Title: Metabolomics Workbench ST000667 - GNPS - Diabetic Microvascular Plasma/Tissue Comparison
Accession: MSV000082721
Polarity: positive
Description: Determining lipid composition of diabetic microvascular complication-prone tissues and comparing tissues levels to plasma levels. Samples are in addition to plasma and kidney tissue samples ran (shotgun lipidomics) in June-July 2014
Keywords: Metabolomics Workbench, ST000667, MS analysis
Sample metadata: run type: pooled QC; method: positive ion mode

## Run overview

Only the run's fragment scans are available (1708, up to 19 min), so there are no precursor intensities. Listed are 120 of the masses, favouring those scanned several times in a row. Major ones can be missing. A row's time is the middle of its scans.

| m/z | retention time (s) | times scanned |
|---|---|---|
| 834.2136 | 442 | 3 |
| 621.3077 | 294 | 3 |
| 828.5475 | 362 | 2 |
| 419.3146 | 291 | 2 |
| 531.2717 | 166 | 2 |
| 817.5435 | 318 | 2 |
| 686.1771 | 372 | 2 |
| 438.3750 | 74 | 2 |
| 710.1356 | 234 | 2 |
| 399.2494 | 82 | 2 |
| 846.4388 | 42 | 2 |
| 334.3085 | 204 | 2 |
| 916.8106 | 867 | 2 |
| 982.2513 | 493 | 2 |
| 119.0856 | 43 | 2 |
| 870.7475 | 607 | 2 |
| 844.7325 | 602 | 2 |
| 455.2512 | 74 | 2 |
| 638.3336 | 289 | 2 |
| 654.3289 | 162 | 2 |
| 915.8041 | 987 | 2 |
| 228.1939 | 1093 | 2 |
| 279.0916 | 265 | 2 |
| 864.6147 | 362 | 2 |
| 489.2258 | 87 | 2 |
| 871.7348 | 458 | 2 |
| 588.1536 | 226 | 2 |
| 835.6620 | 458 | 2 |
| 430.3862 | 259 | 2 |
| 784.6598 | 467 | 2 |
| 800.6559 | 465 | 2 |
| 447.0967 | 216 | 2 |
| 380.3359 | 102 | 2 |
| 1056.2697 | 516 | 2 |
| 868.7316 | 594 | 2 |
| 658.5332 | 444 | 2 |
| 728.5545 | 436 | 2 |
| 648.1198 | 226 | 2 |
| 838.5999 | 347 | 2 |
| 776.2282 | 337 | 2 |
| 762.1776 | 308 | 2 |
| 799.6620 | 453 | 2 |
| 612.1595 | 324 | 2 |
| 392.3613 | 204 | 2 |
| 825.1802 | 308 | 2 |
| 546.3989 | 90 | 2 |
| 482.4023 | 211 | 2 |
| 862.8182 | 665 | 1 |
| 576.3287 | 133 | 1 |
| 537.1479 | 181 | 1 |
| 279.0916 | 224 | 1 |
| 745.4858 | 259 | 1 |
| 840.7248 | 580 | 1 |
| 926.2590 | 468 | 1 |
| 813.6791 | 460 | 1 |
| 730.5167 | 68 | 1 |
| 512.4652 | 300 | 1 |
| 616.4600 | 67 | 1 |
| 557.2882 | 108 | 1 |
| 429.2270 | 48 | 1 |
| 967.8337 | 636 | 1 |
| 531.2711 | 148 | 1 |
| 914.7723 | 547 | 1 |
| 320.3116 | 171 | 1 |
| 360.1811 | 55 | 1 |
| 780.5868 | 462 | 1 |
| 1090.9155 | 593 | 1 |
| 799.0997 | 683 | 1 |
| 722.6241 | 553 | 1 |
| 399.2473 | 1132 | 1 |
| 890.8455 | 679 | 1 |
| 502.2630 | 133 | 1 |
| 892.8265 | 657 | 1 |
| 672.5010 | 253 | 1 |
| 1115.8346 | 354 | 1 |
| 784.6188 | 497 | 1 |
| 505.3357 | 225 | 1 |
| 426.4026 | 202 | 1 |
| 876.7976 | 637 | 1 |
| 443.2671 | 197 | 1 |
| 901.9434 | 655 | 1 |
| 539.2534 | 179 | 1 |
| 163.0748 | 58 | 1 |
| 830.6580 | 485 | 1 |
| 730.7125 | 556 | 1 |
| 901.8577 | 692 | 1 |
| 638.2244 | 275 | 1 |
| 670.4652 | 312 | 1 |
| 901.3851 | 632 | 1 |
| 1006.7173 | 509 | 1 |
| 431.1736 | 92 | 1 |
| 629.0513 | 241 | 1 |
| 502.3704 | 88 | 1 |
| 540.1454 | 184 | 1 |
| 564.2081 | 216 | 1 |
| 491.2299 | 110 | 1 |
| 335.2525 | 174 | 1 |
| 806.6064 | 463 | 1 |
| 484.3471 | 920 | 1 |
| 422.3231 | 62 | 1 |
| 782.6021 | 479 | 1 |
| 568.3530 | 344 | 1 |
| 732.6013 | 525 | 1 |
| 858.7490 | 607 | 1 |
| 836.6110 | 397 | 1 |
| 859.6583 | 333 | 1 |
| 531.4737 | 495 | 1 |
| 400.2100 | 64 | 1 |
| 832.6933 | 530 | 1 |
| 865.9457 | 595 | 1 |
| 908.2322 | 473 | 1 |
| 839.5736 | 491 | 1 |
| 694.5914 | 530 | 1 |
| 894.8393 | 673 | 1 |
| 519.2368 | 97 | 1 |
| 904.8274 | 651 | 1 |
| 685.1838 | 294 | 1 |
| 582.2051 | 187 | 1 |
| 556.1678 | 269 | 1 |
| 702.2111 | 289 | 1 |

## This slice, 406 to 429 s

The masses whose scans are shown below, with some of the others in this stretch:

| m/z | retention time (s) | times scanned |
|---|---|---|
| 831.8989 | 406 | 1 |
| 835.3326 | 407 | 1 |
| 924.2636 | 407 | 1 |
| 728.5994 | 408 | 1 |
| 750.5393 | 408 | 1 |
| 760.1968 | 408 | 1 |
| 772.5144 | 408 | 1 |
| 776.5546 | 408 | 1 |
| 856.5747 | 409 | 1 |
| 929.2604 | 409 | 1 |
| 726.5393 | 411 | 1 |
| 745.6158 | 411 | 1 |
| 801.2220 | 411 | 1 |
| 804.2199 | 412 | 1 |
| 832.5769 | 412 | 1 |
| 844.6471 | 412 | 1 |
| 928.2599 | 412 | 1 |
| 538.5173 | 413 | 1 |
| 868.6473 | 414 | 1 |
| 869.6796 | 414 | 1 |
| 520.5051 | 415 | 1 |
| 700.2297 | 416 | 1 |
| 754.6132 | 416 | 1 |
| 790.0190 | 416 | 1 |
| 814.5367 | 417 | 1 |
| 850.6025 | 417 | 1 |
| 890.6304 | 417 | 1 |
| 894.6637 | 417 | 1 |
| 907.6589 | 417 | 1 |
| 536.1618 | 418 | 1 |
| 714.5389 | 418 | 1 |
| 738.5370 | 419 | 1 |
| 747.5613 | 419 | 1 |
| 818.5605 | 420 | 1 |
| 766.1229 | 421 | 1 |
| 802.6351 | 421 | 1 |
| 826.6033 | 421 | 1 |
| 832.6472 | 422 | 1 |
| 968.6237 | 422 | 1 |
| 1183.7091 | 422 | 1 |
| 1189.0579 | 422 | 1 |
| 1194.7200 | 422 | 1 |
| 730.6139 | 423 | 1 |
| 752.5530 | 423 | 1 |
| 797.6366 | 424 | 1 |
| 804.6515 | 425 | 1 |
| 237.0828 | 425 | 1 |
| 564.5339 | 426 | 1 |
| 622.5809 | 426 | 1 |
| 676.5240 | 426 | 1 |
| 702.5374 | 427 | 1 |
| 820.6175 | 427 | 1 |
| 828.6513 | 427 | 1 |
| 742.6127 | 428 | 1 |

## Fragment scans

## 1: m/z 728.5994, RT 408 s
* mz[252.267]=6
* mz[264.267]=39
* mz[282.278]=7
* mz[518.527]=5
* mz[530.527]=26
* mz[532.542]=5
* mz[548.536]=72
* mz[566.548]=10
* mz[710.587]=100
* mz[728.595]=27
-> Level 3: HexCer 18:1;O2/18:0 | C42H81NO8 | [M+H]+.
Peaks:
  252.267: C17H34N+
  264.267: C18H34N+
  282.278: C18H36NO+
  518.527: C35H68NO+
  530.527: C36H68NO+ loss of C6H14O7
  532.542: C36H70NO+ loss of C6H12O7
  548.536: C36H70NO2+ loss of C6H12O6
  566.548: C36H72NO3+ loss of C6H10O5
  710.587: C42H80NO7+ loss of H2O
  728.595: C42H82NO8+ precursor

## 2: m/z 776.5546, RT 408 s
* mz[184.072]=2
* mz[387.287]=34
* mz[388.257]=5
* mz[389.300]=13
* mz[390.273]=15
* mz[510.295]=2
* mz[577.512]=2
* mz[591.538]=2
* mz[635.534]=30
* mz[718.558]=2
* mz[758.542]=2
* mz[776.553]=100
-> Composition C45H79NO7P+; not identified further. Class: Glycerophospholipids.
Peaks:
  184.072: C5H15NO4P+
  387.287: C25H39O3+
  510.295: C27H45NO6P+
  758.542: C45H77NO6P+ loss of H2O
  776.553: C45H79NO7P+ precursor

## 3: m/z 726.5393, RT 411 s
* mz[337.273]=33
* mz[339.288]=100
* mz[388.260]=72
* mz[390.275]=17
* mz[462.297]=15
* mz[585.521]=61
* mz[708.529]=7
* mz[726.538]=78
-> Ion C41H77NO7P+, likely [M+H]+ of C41H76NO7P; structure open. Class: Glycerophospholipids.
Peaks:
  337.273: C21H37O3+
  339.288: C21H39O3+
  388.260: C20H39NO4P+
  390.275: C20H41NO4P+
  462.297: C23H45NO6P+
  585.521: C39H69O3+ loss of C2H8NO4P
  708.529: C41H75NO6P+ loss of H2O
  726.538: C41H77NO7P+ precursor

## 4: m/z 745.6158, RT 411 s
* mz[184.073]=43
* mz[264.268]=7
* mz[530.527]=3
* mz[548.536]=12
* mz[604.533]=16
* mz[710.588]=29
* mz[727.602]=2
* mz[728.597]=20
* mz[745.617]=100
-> [M+H]+ of SM 37:1;O2, C42H85N2O6P (rule-based lipid annotation).
Peaks:
  184.073: C5H15NO4P+
  264.268: C18H34N+
  530.527: C36H68NO+
  710.588: C42H81NO5P+ loss of H2O + NH3
  728.597: C42H83NO6P+ loss of NH3
  745.617: C42H86N2O6P+ precursor

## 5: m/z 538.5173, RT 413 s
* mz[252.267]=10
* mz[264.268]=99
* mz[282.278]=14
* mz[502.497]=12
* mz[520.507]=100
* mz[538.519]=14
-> Level 3: Cer 18:1;O2/16:0 | C34H67NO3 | [M+H]+.
Peaks:
  252.267: C17H34N+
  264.268: C18H34N+
  282.278: C18H36NO+
  502.497: C34H64NO+ loss of 2 H2O
  520.507: C34H66NO2+ loss of H2O
  538.519: C34H68NO3+ precursor

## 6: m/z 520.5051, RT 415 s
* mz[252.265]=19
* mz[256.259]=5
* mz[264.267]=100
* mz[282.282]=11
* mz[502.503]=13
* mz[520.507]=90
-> Elutes with scan 5, and the two masses fit one molecule, C34H67NO3, as [M+H]+ there and [M+H-H2O]+ here. So this ion is probably C34H66NO2+.
Peaks:
  264.267: C18H34N+
  520.507: C34H66NO2+ precursor

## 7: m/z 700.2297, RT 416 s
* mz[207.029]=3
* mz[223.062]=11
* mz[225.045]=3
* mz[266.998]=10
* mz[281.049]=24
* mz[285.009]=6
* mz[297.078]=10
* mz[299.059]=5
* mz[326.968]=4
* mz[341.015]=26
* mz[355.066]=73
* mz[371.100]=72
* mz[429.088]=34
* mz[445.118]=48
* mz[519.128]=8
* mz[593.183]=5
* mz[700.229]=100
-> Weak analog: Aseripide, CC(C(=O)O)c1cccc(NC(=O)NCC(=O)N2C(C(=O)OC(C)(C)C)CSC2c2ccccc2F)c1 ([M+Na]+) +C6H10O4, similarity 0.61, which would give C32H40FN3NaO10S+.

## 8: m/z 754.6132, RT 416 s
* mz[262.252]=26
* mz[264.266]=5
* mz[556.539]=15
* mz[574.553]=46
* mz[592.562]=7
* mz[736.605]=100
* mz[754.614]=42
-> A weak lead: HexCer 38:2;O2, C44H83NO8, [M+H]+.
Peaks:
  262.252: C18H32N+
  264.266: C18H34N+
  574.553: C38H72NO2+ loss of C6H12O6
  592.562: C38H74NO3+ loss of C6H10O5
  736.605: C44H82NO7+ loss of H2O
  754.614: C44H84NO8+ precursor

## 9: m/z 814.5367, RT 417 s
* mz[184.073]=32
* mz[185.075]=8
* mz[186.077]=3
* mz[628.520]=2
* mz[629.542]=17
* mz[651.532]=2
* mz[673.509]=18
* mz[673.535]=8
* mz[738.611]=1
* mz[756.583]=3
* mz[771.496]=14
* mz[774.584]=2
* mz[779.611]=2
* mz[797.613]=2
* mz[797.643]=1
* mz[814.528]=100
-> Ion formula probably C45H78NNaO8P+. Class: Glycerophospholipids. A better scan would help confirm this.
Peaks:
  771.496: C43H73NaO8P+ loss of C2H5N
  814.528: C45H78NNaO8P+ precursor

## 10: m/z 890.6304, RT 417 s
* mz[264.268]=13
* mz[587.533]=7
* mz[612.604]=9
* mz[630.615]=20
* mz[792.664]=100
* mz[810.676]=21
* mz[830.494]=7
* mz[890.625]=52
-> Tentative: SHexCer 42:2;O2 (C48H91NO11S, [M+H]+). Class: sulfatide.
Peaks:
  264.268: C18H34N+
  792.664: C48H90NO7+ loss of H2O4S

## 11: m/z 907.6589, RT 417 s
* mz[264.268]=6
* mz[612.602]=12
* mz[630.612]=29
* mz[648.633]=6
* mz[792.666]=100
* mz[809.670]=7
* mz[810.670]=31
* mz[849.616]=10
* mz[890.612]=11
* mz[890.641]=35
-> Elutes with scan 10, and together they fit one molecule, C48H91NO11S, as [M+H]+ there and [M+NH4]+ here. The ion is then C48H95N2O11S+.
Peaks:
  264.268: C18H34N+
  810.670: C44H92NO11+ loss of C4H3NS
  890.641: C48H92NO11S+ loss of NH3

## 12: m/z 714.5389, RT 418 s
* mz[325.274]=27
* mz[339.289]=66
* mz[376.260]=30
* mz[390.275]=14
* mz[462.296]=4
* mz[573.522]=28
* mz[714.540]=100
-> Ion formula probably C40H77NO7P+.
Peaks:
  325.274: C20H37O3+
  339.289: C21H39O3+
  390.275: C20H41NO4P+
  462.296: C23H45NO6P+
  573.522: C38H69O3+ loss of C2H8NO4P
  714.540: C40H77NO7P+ precursor

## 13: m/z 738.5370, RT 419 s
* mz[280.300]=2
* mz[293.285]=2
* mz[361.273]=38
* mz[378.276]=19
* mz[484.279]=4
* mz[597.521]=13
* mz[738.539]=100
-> Ion C42H77NO7P+, likely [M+H]+ of C42H76NO7P; structure open. Class: Glycerophospholipids.
Peaks:
  280.300: C19H38N+
  293.285: C20H37O+
  361.273: C23H37O3+
  484.279: C25H43NO6P+
  597.521: C40H69O3+ loss of C2H8NO4P
  738.539: C42H77NO7P+ precursor

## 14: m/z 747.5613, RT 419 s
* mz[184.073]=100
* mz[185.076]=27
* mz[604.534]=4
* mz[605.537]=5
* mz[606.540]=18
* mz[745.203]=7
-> Candidate ion formulas, none certain: C40H80N2O8P+, score 0.18.

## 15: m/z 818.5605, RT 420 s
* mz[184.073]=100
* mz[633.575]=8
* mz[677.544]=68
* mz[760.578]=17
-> Composition C47H81NO8P+; not identified further. Class: Glycerophospholipids.
Peaks:
  184.073: C5H15NO4P+

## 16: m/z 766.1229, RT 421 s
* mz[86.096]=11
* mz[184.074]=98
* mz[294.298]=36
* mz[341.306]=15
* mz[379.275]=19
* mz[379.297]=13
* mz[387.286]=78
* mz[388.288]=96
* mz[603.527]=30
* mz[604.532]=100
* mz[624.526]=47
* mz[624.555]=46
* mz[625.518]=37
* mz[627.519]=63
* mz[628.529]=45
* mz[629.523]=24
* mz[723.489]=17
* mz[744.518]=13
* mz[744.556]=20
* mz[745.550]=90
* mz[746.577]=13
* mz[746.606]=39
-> Small ions: 86.096 C5H12N+.

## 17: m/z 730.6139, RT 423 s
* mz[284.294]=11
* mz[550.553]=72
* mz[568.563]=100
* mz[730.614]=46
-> Likely the lipid HexCer 36:0;O2 (C42H83NO8, [M+H]+).
Peaks:
  284.294: C18H38NO+
  550.553: C36H72NO2+ loss of C6H12O6
  568.563: C36H74NO3+ loss of C6H10O5
  730.614: C42H84NO8+ precursor

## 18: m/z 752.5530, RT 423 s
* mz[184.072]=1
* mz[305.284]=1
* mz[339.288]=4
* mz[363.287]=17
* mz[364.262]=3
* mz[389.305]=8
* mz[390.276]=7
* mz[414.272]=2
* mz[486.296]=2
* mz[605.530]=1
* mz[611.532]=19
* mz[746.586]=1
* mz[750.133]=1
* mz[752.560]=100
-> Composition C43H79NO7P+; not identified further. Class: Glycerophospholipids.
Peaks:
  184.072: C5H15NO4P+
  305.284: C21H37O+
  339.288: C21H39O3+
  363.287: C23H39O3+
  389.305: C25H41O3+
  486.296: C25H45NO6P+
  752.560: C43H79NO7P+ precursor

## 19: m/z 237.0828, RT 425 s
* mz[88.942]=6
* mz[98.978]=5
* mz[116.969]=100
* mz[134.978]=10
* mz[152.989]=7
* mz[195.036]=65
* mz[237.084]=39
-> Reads as inorganic or metal-containing ion.

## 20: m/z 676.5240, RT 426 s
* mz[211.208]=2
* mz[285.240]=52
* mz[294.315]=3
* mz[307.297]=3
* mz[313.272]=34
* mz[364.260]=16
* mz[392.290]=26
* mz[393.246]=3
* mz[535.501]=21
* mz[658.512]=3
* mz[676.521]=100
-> Ion C37H75NO7P+, likely [M+H]+ of C37H74NO7P; structure open. Class: Glycerophospholipids.
Peaks:
  285.240: C17H33O3+
  294.315: C20H40N+
  307.297: C21H39O+
  313.272: C19H37O3+
  364.260: C18H39NO4P+
  392.290: C20H43NO4P+
  658.512: C37H73NO6P+ loss of H2O
  676.521: C37H75NO7P+ precursor

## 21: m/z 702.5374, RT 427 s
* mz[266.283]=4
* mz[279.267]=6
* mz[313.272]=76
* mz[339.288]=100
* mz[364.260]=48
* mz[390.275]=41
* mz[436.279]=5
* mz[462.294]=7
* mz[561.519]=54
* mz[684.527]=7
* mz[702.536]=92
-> Level 3: C39H76NO7P | [M+H]+ | PE O-34:2 or isomer. Belongs to ether phosphatidylethanolamine.
Peaks:
  266.283: C18H36N+
  313.272: C19H37O3+
  339.288: C21H39O3+
  364.260: C18H39NO4P+
  390.275: C20H41NO4P+
  684.527: C39H75NO6P+ loss of H2O
  702.536: C39H77NO7P+ precursor

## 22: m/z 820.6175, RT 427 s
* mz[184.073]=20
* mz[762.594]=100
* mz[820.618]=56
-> Likely the lipid PC O-40:6 (C48H86NO7P, [M+H]+).
Peaks:
  184.073: C5H15NO4P+
  820.618: C48H87NO7P+ precursor

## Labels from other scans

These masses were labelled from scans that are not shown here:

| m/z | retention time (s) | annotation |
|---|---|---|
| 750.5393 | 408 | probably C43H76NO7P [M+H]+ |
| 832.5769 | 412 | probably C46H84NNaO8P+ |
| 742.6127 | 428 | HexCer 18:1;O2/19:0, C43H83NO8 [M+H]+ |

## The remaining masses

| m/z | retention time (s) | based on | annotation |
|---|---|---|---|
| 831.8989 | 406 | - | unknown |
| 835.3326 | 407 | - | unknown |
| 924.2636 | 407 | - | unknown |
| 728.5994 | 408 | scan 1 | HexCer 18:1;O2/18:0, C42H81NO8 [M+H]+ |
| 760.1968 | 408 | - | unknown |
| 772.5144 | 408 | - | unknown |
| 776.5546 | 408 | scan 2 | C45H79NO7P+ |
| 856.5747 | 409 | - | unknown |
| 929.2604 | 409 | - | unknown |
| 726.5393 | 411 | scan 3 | probably C41H76NO7P [M+H]+ |
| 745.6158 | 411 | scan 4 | SM 37:1;O2, C42H85N2O6P [M+H]+ |
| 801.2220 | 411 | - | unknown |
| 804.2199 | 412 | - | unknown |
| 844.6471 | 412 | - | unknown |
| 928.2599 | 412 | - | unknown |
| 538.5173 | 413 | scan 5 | Cer 18:1;O2/16:0, C34H67NO3 [M+H]+ |
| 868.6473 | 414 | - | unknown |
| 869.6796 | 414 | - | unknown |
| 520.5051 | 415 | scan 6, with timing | probably [M+H-H2O]+ of the molecule that gives 538.5173 (Cer 18:1;O2/16:0) |
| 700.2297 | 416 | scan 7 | unknown |
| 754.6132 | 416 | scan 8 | tentatively HexCer 38:2;O2, C44H83NO8 [M+H]+ |
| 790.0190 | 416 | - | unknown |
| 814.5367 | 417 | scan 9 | tentatively C45H78NNaO8P+ |
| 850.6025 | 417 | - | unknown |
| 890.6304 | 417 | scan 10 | tentatively SHexCer 42:2;O2 or an isomer, C48H91NO11S [M+H]+ |
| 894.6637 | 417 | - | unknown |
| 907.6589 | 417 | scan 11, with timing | probably [M+NH4]+ of the molecule that gives 890.6304 (tentatively SHexCer 42:2;O2 or an isomer) |
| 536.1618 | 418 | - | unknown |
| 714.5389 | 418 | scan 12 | tentatively C40H77NO7P+ |
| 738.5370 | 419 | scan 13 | probably C42H76NO7P [M+H]+ |
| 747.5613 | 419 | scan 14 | unknown |
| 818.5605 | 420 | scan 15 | C47H81NO8P+ |
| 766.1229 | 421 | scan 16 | unknown |
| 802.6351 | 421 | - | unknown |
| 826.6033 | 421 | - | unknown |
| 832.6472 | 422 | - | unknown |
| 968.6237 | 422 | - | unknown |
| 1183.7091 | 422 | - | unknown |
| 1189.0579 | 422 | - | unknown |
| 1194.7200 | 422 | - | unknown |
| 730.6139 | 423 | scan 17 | likely HexCer 36:0;O2, C42H83NO8 [M+H]+ |
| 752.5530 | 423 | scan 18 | C43H79NO7P+ |
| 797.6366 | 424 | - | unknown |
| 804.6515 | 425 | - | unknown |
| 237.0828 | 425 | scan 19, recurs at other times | probably an inorganic or metal-containing ion (perhaps background, or a peak's tail) |
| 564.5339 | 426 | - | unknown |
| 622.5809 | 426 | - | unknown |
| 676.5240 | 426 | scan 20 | probably C37H74NO7P [M+H]+ |
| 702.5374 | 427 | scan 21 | tentatively PE O-34:2 or an isomer, C39H76NO7P [M+H]+ |
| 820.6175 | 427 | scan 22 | likely PC O-40:6, C48H86NO7P [M+H]+ |
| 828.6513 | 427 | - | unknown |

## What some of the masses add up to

- At 413 s, 2 masses probably come from one molecule, Cer 18:1;O2/16:0 (C34H67NO3): 538.5173 [M+H]+ and 520.5051 [M+H-H2O]+.
- At 417 s, 2 masses probably come from one molecule, tentatively SHexCer 42:2;O2 or an isomer (C48H91NO11S): 890.6304 [M+H]+ and 907.6589 [M+NH4]+.